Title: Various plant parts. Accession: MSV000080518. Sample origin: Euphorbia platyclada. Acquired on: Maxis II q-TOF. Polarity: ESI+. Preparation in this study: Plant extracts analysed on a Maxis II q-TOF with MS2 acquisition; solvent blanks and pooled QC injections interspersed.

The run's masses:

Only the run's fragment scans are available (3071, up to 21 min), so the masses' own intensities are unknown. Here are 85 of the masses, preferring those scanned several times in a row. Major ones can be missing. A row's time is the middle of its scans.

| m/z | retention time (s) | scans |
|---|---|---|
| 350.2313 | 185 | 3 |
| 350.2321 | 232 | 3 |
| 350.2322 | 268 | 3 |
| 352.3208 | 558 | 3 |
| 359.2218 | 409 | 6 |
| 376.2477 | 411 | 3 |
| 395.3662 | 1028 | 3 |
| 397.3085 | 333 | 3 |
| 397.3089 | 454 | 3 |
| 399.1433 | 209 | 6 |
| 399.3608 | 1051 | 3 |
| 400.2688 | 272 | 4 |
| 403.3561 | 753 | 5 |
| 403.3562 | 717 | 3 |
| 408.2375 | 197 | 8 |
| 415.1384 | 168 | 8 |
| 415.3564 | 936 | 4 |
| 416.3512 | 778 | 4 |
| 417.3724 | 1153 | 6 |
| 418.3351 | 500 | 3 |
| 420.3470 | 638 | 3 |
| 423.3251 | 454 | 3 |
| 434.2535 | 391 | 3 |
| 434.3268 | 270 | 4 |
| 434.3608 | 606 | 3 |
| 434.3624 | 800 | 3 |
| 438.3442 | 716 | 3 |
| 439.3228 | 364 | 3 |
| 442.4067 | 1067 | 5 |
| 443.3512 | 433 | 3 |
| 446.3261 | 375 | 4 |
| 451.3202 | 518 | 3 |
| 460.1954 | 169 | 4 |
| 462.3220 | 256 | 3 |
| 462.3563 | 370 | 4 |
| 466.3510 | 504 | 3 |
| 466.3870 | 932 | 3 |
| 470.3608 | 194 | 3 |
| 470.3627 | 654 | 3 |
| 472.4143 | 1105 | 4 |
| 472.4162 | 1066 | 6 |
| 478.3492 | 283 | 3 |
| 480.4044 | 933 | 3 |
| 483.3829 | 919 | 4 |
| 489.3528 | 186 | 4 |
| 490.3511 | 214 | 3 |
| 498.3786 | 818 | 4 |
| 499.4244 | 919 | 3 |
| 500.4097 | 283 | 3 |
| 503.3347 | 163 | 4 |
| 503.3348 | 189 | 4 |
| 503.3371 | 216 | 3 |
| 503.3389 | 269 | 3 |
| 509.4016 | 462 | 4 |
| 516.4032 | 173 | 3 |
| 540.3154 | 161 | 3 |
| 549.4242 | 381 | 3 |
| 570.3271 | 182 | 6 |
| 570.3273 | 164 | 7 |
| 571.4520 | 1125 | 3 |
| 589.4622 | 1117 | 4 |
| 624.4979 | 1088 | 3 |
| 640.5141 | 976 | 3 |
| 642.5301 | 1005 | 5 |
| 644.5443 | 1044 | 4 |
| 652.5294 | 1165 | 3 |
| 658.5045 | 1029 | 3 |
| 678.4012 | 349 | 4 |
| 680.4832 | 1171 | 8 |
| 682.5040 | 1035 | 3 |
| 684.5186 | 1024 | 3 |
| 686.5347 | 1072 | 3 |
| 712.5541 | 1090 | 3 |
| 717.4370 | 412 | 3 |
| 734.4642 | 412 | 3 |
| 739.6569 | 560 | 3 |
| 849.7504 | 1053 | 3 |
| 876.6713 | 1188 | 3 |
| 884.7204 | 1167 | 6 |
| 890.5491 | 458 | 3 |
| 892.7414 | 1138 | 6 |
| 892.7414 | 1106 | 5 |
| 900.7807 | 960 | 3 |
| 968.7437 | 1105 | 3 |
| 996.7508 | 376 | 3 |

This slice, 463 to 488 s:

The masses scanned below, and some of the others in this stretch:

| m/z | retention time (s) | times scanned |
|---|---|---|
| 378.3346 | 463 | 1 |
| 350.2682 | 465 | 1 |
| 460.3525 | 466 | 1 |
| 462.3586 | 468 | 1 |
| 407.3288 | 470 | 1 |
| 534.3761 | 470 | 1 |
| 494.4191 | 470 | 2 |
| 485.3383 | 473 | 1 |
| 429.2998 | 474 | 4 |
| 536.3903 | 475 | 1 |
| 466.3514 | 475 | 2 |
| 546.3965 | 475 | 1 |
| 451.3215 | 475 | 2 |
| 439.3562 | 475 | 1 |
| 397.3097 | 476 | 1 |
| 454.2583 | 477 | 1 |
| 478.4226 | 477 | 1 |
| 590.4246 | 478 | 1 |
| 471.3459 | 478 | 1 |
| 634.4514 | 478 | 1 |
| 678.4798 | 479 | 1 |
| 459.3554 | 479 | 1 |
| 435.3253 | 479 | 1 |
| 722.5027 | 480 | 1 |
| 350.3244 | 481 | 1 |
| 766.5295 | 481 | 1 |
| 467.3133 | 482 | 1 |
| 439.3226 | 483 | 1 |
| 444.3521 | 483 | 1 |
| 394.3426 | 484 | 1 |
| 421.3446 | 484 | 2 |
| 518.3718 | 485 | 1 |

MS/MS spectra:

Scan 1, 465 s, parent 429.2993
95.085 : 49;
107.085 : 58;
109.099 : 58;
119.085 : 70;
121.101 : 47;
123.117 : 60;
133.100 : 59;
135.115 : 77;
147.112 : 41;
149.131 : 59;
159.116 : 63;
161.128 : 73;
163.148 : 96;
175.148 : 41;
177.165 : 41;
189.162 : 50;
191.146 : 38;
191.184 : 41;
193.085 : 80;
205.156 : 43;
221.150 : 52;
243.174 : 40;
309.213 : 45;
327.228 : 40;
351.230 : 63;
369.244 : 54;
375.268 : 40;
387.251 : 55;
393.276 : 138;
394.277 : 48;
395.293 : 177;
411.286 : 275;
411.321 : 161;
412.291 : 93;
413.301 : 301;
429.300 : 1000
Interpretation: Tentative composition C27H41O4+. This scan alone may not settle the call. Estimated probability 0.88.
Peak formulas, by exact mass:
- 95.085 C7H11+
- 107.085 C8H11+
- 109.099 C8H13+
- 119.085 C9H11+
- 123.117 C9H15+
- 135.115 C10H15+
- 159.116 C12H15+
- 163.148 C12H19+
- 175.148 C13H19+
- 193.085 C11H13O3+
- 243.174 C17H23O+
- 327.228 C22H31O2+
- 351.230 C24H31O2+
- 369.244 C24H33O3+ loss of C3H8O
- 375.268 C27H35O+ loss of 3 H2O
- 387.251 C24H35O4+ loss of C3H6
- 393.276 C27H37O2+ loss of 2 H2O
- 411.286 C27H39O3+ loss of H2O
- 429.300 C27H41O4+ (precursor)

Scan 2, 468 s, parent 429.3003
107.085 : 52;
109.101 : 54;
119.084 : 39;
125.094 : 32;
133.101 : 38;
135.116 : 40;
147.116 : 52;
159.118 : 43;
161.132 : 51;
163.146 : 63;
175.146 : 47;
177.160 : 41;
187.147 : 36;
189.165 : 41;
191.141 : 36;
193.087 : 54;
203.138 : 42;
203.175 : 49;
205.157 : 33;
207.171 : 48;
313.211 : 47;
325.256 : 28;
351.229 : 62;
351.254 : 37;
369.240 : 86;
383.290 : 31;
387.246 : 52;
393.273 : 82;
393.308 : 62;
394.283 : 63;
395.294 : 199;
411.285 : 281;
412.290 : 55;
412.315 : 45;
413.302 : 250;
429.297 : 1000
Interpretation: Tentative composition C27H41O4+. This scan alone may not settle the call. Estimated probability 0.86.
Peak formulas, by exact mass:
- 107.085 C8H11+
- 109.101 C8H13+
- 119.084 C9H11+
- 125.094 C8H13O+
- 135.116 C10H15+
- 147.116 C11H15+
- 159.118 C12H15+
- 175.146 C13H19+
- 187.147 C14H19+
- 191.141 C13H19O+
- 193.087 C11H13O3+
- 205.157 C14H21O+
- 351.229 C24H31O2+
- 351.254 C21H35O4+ loss of C6H6
- 369.240 C24H33O3+ loss of C3H8O
- 383.290 C26H39O2+ loss of CH2O2
- 411.285 C27H39O3+ loss of H2O
- 429.297 C27H41O4+ (precursor)

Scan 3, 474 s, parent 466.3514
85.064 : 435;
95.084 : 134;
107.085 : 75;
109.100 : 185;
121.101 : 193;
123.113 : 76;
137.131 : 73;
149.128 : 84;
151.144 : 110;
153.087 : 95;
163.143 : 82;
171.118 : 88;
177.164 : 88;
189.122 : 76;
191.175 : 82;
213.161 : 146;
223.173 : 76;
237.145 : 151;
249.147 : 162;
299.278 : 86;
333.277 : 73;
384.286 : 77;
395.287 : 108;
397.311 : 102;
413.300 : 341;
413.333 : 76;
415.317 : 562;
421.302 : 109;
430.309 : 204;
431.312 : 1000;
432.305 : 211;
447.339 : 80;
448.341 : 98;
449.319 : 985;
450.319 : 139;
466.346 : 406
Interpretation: Tentative composition C27H48NO5+. Estimated probability 0.78. Likely class: Steroids and steroid derivatives.
Peak formulas, by exact mass:
- 85.064 C5H9O+
- 95.084 C7H11+
- 107.085 C8H11+
- 109.100 C8H13+
- 171.118 C13H15+
- 249.147 C15H21O3+
- 333.277 C22H37O2+
- 413.300 C27H41O3+ loss of 2 H2O + NH3
- 431.312 C27H43O4+ loss of H2O + NH3
- 432.305 C26H42NO4+
- 448.341 C27H46NO4+ loss of H2O
- 450.319 C26H44NO5+ loss of CH4
- 466.346 C27H48NO5+ (precursor)

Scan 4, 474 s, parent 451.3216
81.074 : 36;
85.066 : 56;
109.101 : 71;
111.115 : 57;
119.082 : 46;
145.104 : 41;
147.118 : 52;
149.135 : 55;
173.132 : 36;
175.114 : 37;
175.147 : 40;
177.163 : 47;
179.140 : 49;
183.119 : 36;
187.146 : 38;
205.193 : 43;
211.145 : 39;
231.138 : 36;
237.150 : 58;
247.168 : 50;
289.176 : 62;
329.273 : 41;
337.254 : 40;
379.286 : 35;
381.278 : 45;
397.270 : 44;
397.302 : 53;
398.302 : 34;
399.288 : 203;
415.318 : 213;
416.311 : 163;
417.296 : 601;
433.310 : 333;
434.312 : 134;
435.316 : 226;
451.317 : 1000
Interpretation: Tentative composition C30H43O3+. This ion alone may not settle the call.

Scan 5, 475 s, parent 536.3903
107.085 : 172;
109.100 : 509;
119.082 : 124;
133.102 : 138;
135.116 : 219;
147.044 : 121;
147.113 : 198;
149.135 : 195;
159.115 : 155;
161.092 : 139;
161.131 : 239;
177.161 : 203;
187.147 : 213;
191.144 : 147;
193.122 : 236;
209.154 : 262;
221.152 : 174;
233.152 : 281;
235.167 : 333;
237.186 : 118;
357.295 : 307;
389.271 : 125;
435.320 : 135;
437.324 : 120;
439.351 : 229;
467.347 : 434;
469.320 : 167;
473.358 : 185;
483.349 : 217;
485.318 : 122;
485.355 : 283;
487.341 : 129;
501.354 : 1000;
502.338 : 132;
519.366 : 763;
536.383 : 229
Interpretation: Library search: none. Tentative formulas, best first: C26H54N3O8+, score 0.18; C29H55NNaO6+, score 0.09. Losses from the precursor: NH3 to 519.366, H2O + NH3 to 501.354.

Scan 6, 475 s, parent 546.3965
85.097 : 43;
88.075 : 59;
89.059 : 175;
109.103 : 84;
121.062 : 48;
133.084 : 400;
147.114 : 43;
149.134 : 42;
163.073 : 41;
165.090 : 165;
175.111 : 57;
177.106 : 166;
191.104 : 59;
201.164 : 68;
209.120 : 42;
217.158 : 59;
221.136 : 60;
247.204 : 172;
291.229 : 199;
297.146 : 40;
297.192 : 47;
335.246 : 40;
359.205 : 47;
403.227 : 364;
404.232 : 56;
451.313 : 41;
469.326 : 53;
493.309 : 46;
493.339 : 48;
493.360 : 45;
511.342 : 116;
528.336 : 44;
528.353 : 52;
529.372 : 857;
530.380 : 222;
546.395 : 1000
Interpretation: Tentatively CCCCCCCCCc1ccc(OCCOCCOCCOCCOCCOCCOCCO)cc1 (C29H52O8, [M+NH4]+). Estimated probability 0.51. Likely class: Phenol ethers.
Peak formulas, by exact mass:
- 109.103 C8H13+
- 163.073 C10H11O2+
- 165.090 C10H13O2+
- 175.111 C12H15O+
- 191.104 C12H15O2+
- 201.164 C15H21+
- 217.158 C15H21O+
- 247.204 C17H27O+
- 291.229 C19H31O2+
- 297.146 C19H21O3+
- 297.192 C13H29O7+
- 335.246 C17H35O6+
- 359.205 C18H31O7+
- 403.227 C20H35O8+
- 529.372 C29H53O8+ loss of NH3
- 546.395 C29H56NO8+ (precursor)
Structure candidates for C29H52O8 [M+NH4]+, most likely first:
- CCCCCCCCCc1ccc(OCCOCCOCCOCCOCCOCCOCCO)cc1 (0.51)
- CCCCCCCCCc1ccccc1OCCOCCOCCOCCOCCOCCOCCO (0.04)
- not listed (0.45)

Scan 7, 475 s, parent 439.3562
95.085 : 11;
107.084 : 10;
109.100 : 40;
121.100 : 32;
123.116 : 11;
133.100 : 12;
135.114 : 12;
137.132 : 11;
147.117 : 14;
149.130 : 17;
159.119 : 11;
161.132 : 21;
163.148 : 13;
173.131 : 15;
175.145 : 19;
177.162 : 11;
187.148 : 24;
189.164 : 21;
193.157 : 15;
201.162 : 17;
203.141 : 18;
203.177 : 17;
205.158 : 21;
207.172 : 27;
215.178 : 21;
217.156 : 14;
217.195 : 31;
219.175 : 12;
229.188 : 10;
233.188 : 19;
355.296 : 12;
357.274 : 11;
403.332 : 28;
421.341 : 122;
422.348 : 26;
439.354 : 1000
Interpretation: Composition C30H47O2+; not identified further. Estimated probability 0.99. Likely class: Prenol lipids. Possibly formed in the source.
Peak formulas, by exact mass:
- 95.085 C7H11+
- 107.084 C8H11+
- 109.100 C8H13+
- 123.116 C9H15+
- 147.117 C11H15+
- 163.148 C12H19+
- 173.131 C13H17+
- 187.148 C14H19+
- 193.157 C13H21O+
- 201.162 C15H21+
- 203.141 C14H19O+
- 205.158 C14H21O+
- 207.172 C14H23O+
- 215.178 C16H23+
- 217.156 C15H21O+
- 219.175 C15H23O+
- 233.188 C16H25O+
- 355.296 C25H39O+ loss of C5H8O
- 357.274 C24H37O2+ loss of C6H10
- 403.332 C30H43+ loss of 2 H2O
- 421.341 C30H45O+ loss of H2O
- 439.354 C30H47O2+ (precursor)

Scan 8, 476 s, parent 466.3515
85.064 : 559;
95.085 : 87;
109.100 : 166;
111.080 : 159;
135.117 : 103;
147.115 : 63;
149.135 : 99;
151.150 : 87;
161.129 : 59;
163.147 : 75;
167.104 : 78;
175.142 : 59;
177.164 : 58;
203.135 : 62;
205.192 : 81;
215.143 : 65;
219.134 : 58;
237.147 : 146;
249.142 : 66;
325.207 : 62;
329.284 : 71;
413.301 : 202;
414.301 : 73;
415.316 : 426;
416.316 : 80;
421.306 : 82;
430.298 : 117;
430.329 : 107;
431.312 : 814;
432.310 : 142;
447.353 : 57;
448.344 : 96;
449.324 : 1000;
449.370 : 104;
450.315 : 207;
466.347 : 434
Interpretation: Tentative composition C27H48NO5+. Estimated probability 0.73.
Peak formulas, by exact mass:
- 85.064 C5H9O+
- 95.085 C7H11+
- 109.100 C8H13+
- 111.080 C7H11O+
- 135.117 C10H15+
- 147.115 C11H15+
- 151.150 C11H19+
- 163.147 C12H19+
- 167.104 C10H15O2+
- 215.143 C15H19O+
- 237.147 C14H21O3+
- 329.284 C23H37O+
- 413.301 C27H41O3+ loss of 2 H2O + NH3
- 416.316 C26H42NO3+
- 430.329 C27H44NO3+ loss of 2 H2O
- 431.312 C27H43O4+ loss of H2O + NH3
- 432.310 C26H42NO4+
- 448.344 C27H46NO4+ loss of H2O
- 449.324 C27H45O5+ loss of NH3
- 466.347 C27H48NO5+ (precursor)

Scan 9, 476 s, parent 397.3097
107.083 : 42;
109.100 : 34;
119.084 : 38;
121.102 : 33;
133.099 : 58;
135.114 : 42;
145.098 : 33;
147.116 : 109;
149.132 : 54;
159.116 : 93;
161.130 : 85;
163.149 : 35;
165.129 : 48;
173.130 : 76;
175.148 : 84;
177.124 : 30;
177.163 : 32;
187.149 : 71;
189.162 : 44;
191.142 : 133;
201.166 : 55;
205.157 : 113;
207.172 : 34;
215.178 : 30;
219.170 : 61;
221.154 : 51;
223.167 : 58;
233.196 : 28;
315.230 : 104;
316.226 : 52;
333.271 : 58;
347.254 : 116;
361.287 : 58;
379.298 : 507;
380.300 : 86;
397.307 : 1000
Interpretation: Tentative composition C27H41O2+. Estimated probability 0.83.
Peak formulas, by exact mass:
- 109.100 C8H13+
- 119.084 C9H11+
- 147.116 C11H15+
- 159.116 C12H15+
- 163.149 C12H19+
- 165.129 C11H17O+
- 175.148 C13H19+
- 187.149 C14H19+
- 191.142 C13H19O+
- 205.157 C14H21O+
- 207.172 C14H23O+
- 215.178 C16H23+
- 221.154 C14H21O2+
- 223.167 C14H23O2+
- 315.230 C21H31O2+ loss of C6H10
- 361.287 C27H37+ loss of 2 H2O
- 379.298 C27H39O+ loss of H2O
- 397.307 C27H41O2+ (precursor)

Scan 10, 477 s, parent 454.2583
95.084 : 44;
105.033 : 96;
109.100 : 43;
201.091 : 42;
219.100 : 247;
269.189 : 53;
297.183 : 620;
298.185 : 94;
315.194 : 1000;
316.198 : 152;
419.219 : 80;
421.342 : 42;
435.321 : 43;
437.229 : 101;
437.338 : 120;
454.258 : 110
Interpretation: Likely formula C27H32O5 ([M+NH4]+, ion C27H36NO5+). Estimated probability 0.99.
Peak formulas, by exact mass:
- 95.084 C7H11+
- 105.033 C7H5O+
- 109.100 C8H13+
- 201.091 C13H13O2+
- 219.100 C13H15O3+
- 269.189 C19H25O+
- 297.183 C20H25O2+
- 315.194 C20H27O3+
- 419.219 C27H31O4+ loss of H2O + NH3
- 437.229 C27H33O5+ loss of NH3
- 454.258 C27H36NO5+ (precursor)

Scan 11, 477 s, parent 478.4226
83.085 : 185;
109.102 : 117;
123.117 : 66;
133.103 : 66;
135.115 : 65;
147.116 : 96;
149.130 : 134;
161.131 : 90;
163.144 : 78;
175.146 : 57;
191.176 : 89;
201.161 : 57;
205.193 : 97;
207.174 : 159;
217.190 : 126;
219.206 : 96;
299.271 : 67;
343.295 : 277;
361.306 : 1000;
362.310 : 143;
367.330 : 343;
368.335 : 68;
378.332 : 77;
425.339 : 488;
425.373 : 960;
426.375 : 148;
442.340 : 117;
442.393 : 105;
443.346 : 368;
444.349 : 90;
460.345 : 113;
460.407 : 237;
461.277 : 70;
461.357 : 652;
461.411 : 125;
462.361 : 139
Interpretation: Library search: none. Formula: undetermined. Fragments with one fitting formula: 109.102 C8H13+, 83.085 C6H11+.

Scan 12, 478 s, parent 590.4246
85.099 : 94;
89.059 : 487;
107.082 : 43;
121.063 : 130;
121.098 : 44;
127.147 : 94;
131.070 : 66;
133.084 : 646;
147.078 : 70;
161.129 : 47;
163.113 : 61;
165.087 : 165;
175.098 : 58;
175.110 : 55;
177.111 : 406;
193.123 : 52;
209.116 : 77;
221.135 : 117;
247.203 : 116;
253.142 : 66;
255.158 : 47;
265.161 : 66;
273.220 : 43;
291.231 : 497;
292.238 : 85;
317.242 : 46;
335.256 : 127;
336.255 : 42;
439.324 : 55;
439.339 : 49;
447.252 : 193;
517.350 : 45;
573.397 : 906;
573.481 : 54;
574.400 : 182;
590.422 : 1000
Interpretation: Likely formula C31H56O9 ([M+NH4]+, ion C31H60NO9+). Estimated probability 0.76.
Peak formulas, by exact mass:
- 121.063 C8H9O+
- 127.147 C9H19+
- 131.070 C6H11O3+
- 163.113 C11H15O+
- 175.098 C8H15O4+
- 175.110 C12H15O+
- 193.123 C12H17O2+
- 209.116 C12H17O3+
- 247.203 C17H27O+
- 253.142 C14H21O4+
- 255.158 C14H23O4+
- 273.220 C19H29O+
- 291.231 C19H31O2+
- 439.324 C22H47O8+
- 439.339 C26H47O5+
- 573.397 C31H57O9+ loss of NH3
- 590.422 C31H60NO9+ (precursor)
Structure candidates for C31H56O9 [M+NH4]+, most likely first:
- CCCCCCC(C)(C)c1ccc(OCCOCCOCCOCCOCCOCCOCCOCCO)cc1 (0.19)
- CCCCCCCCCc1ccc(OCCOCCOCCOCCOCCOCCOCCOCCO)cc1 (0.18)
- not listed (0.63)

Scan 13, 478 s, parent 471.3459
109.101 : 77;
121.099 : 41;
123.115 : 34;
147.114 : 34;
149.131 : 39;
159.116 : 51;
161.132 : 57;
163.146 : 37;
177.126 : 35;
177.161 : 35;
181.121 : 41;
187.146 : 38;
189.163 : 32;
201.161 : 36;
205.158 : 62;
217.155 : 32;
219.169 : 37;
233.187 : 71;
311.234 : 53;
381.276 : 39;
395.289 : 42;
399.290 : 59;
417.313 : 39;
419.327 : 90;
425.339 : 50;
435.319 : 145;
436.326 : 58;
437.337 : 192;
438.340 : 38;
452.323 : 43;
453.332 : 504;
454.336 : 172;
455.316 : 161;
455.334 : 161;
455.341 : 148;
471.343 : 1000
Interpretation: Tentative composition C30H47O4+. Estimated probability 0.88.
Peak formulas, by exact mass:
- 109.101 C8H13+
- 123.115 C9H15+
- 159.116 C12H15+
- 177.126 C12H17O+
- 181.121 C11H17O2+
- 187.146 C14H19+
- 205.158 C14H21O+
- 233.187 C16H25O+
- 311.234 C22H31O+
- 381.276 C26H37O2+ loss of C4H10O2
- 395.289 C27H39O2+ loss of C3H8O2
- 399.290 C26H39O3+ loss of C4H8O
- 417.313 C30H41O+ loss of 3 H2O
- 425.339 C29H45O2+ loss of CH2O2
- 453.332 C30H45O3+ loss of H2O
- 455.316 C29H43O4+ loss of CH4
- 471.343 C30H47O4+ (precursor)

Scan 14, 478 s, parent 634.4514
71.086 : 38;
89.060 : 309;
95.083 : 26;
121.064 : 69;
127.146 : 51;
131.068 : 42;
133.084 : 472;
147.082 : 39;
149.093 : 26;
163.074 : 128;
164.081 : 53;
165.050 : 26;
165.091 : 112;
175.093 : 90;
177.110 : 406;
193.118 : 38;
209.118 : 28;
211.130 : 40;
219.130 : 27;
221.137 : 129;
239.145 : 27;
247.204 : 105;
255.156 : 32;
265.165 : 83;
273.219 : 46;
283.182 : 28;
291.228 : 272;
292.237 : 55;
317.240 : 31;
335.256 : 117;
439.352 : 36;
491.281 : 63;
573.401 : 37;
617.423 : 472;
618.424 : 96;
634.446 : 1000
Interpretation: Composition C33H64NO10+; not identified further. Estimated probability 1.00.
Peak formulas, by exact mass:
- 71.086 C5H11+
- 89.060 C4H9O2+
- 121.064 C8H9O+
- 127.146 C9H19+
- 133.084 C6H13O3+
- 163.074 C10H11O2+
- 165.091 C10H13O2+
- 177.110 C8H17O4+
- 209.118 C12H17O3+
- 211.130 C12H19O3+
- 221.137 C10H21O5+
- 239.145 C17H19O+
- 247.204 C17H27O+
- 255.156 C14H23O4+
- 265.165 C12H25O6+
- 273.219 C19H29O+
- 291.228 C19H31O2+
- 335.256 C21H35O3+
- 439.352 C30H47O2+
- 491.281 C24H43O10+
- 573.401 C31H57O9+ loss of C2H7NO
- 617.423 C33H61O10+ loss of NH3
- 634.446 C33H64NO10+ (precursor)

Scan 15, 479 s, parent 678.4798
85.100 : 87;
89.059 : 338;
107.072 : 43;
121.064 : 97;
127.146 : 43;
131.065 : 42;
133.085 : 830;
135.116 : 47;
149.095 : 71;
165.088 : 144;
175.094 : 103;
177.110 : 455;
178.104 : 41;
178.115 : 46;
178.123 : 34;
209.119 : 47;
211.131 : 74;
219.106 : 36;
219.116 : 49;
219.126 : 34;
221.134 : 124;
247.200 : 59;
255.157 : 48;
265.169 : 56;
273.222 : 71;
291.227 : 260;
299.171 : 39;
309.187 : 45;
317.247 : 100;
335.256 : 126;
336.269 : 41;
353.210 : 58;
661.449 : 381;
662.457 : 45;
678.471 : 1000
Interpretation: Likely formula C35H64O11 ([M+NH4]+, ion C35H68NO11+). Estimated probability 0.75.
Peak formulas, by exact mass:
- 85.100 C6H13+
- 89.059 C4H9O2+
- 121.064 C8H9O+
- 133.085 C6H13O3+
- 135.116 C10H15+
- 149.095 C10H13O+
- 175.094 C8H15O4+
- 177.110 C8H17O4+
- 178.123 C11H16NO+
- 211.131 C12H19O3+
- 219.116 C17H15+
- 221.134 C17H17+
- 255.157 C14H23O4+
- 273.222 C19H29O+
- 299.171 C12H27O8+
- 317.247 C21H33O2+
- 335.256 C21H35O3+
- 336.269 C24H34N+
- 353.210 C23H29O3+
- 661.449 C35H65O11+ loss of NH3
- 678.471 C35H68NO11+ (precursor)
Structure candidates for C35H64O11 [M+NH4]+, most likely first:
- CCCCCCCCCc1ccc(OCCOCCOCCOCCOCCOCCOCCOCCOCCOCCO)cc1 (0.27)
- CCCCCCC(C)(C)c1ccc(OCCOCCOCCOCCOCCOCCOCCOCCOCCOCCO)cc1 (0.16)
- CC(C)CC(C)CC(C)c1ccc(OCCOCCOCCOCCOCCOCCOCCOCCOCCOCCO)cc1 (0.04)
- not listed (0.53)

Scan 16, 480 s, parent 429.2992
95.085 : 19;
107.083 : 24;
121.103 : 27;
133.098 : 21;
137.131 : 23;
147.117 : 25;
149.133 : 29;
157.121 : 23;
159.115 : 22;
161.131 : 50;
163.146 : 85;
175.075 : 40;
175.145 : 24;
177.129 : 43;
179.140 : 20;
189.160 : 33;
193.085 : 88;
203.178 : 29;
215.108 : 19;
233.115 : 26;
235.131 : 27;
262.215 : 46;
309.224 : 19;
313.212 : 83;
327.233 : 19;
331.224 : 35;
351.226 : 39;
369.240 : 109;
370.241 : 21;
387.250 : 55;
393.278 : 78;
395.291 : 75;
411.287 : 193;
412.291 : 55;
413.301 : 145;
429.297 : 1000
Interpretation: Composition C27H41O4+; not identified further. Possibly formed in the source. Estimated probability 0.94.
Peak formulas, by exact mass:
- 95.085 C7H11+
- 147.117 C11H15+
- 157.121 C9H17O2+
- 159.115 C12H15+
- 175.075 C11H11O2+
- 177.129 C12H17O+
- 193.085 C11H13O3+
- 215.108 C14H15O2+
- 233.115 C14H17O3+
- 235.131 C14H19O3+
- 309.224 C22H29O+
- 313.212 C21H29O2+
- 327.233 C22H31O2+
- 331.224 C21H31O3+ loss of C6H10O
- 369.240 C24H33O3+ loss of C3H8O
- 387.250 C24H35O4+ loss of C3H6
- 393.278 C27H37O2+ loss of 2 H2O
- 411.287 C27H39O3+ loss of H2O
- 429.297 C27H41O4+ (precursor)

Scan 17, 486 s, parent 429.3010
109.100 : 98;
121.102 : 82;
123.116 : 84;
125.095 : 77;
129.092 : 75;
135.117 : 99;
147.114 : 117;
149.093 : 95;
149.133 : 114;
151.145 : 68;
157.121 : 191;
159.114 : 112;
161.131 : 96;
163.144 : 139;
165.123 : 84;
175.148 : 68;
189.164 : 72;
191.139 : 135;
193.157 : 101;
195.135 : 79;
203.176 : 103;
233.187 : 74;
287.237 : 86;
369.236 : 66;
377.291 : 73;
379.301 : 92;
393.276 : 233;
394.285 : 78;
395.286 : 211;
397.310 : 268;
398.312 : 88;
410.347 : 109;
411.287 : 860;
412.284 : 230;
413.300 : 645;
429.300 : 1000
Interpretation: Tentative composition C27H41O4+. This scan alone may not settle the call.

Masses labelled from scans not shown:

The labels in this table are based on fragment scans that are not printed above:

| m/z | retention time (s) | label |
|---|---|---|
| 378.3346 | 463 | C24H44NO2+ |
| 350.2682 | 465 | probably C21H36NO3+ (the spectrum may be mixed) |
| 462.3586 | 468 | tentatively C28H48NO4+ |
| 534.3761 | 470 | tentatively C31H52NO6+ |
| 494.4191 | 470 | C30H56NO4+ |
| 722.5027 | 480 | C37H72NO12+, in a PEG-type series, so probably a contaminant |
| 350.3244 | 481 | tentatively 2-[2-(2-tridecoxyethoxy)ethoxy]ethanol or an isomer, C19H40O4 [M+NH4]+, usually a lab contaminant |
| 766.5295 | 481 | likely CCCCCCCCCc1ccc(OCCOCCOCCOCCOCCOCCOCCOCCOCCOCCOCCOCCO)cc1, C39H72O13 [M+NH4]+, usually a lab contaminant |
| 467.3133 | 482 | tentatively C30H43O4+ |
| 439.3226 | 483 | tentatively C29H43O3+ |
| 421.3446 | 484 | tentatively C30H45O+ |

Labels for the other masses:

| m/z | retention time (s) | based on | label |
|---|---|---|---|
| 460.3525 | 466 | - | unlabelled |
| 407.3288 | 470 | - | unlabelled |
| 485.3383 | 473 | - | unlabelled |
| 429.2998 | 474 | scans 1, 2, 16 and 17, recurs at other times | tentatively C27H41O4+ (perhaps background, or a peak's tail) |
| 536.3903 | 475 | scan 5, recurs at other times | unlabelled (perhaps background, or a peak's tail) |
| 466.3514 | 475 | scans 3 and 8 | tentatively C27H48NO5+ |
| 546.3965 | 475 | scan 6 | tentatively CCCCCCCCCc1ccc(OCCOCCOCCOCCOCCOCCOCCO)cc1, C29H52O8 [M+NH4]+, usually a lab contaminant |
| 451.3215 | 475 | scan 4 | tentatively C30H43O3+ |
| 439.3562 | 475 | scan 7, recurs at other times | C30H47O2+ (perhaps background, or a peak's tail) |
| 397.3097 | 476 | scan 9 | tentatively C27H41O2+ |
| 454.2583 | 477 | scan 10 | probably C27H32O5 [M+NH4]+ |
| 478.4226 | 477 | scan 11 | unlabelled |
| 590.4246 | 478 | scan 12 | probably C31H56O9 [M+NH4]+, in a PEG-type series, so probably a contaminant |
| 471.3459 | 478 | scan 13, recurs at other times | tentatively C30H47O4+ (perhaps background, or a peak's tail) |
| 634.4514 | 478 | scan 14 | C33H64NO10+, in a PEG-type series, so probably a contaminant |
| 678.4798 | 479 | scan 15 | probably C35H64O11 [M+NH4]+, in a PEG-type series, so probably a contaminant |
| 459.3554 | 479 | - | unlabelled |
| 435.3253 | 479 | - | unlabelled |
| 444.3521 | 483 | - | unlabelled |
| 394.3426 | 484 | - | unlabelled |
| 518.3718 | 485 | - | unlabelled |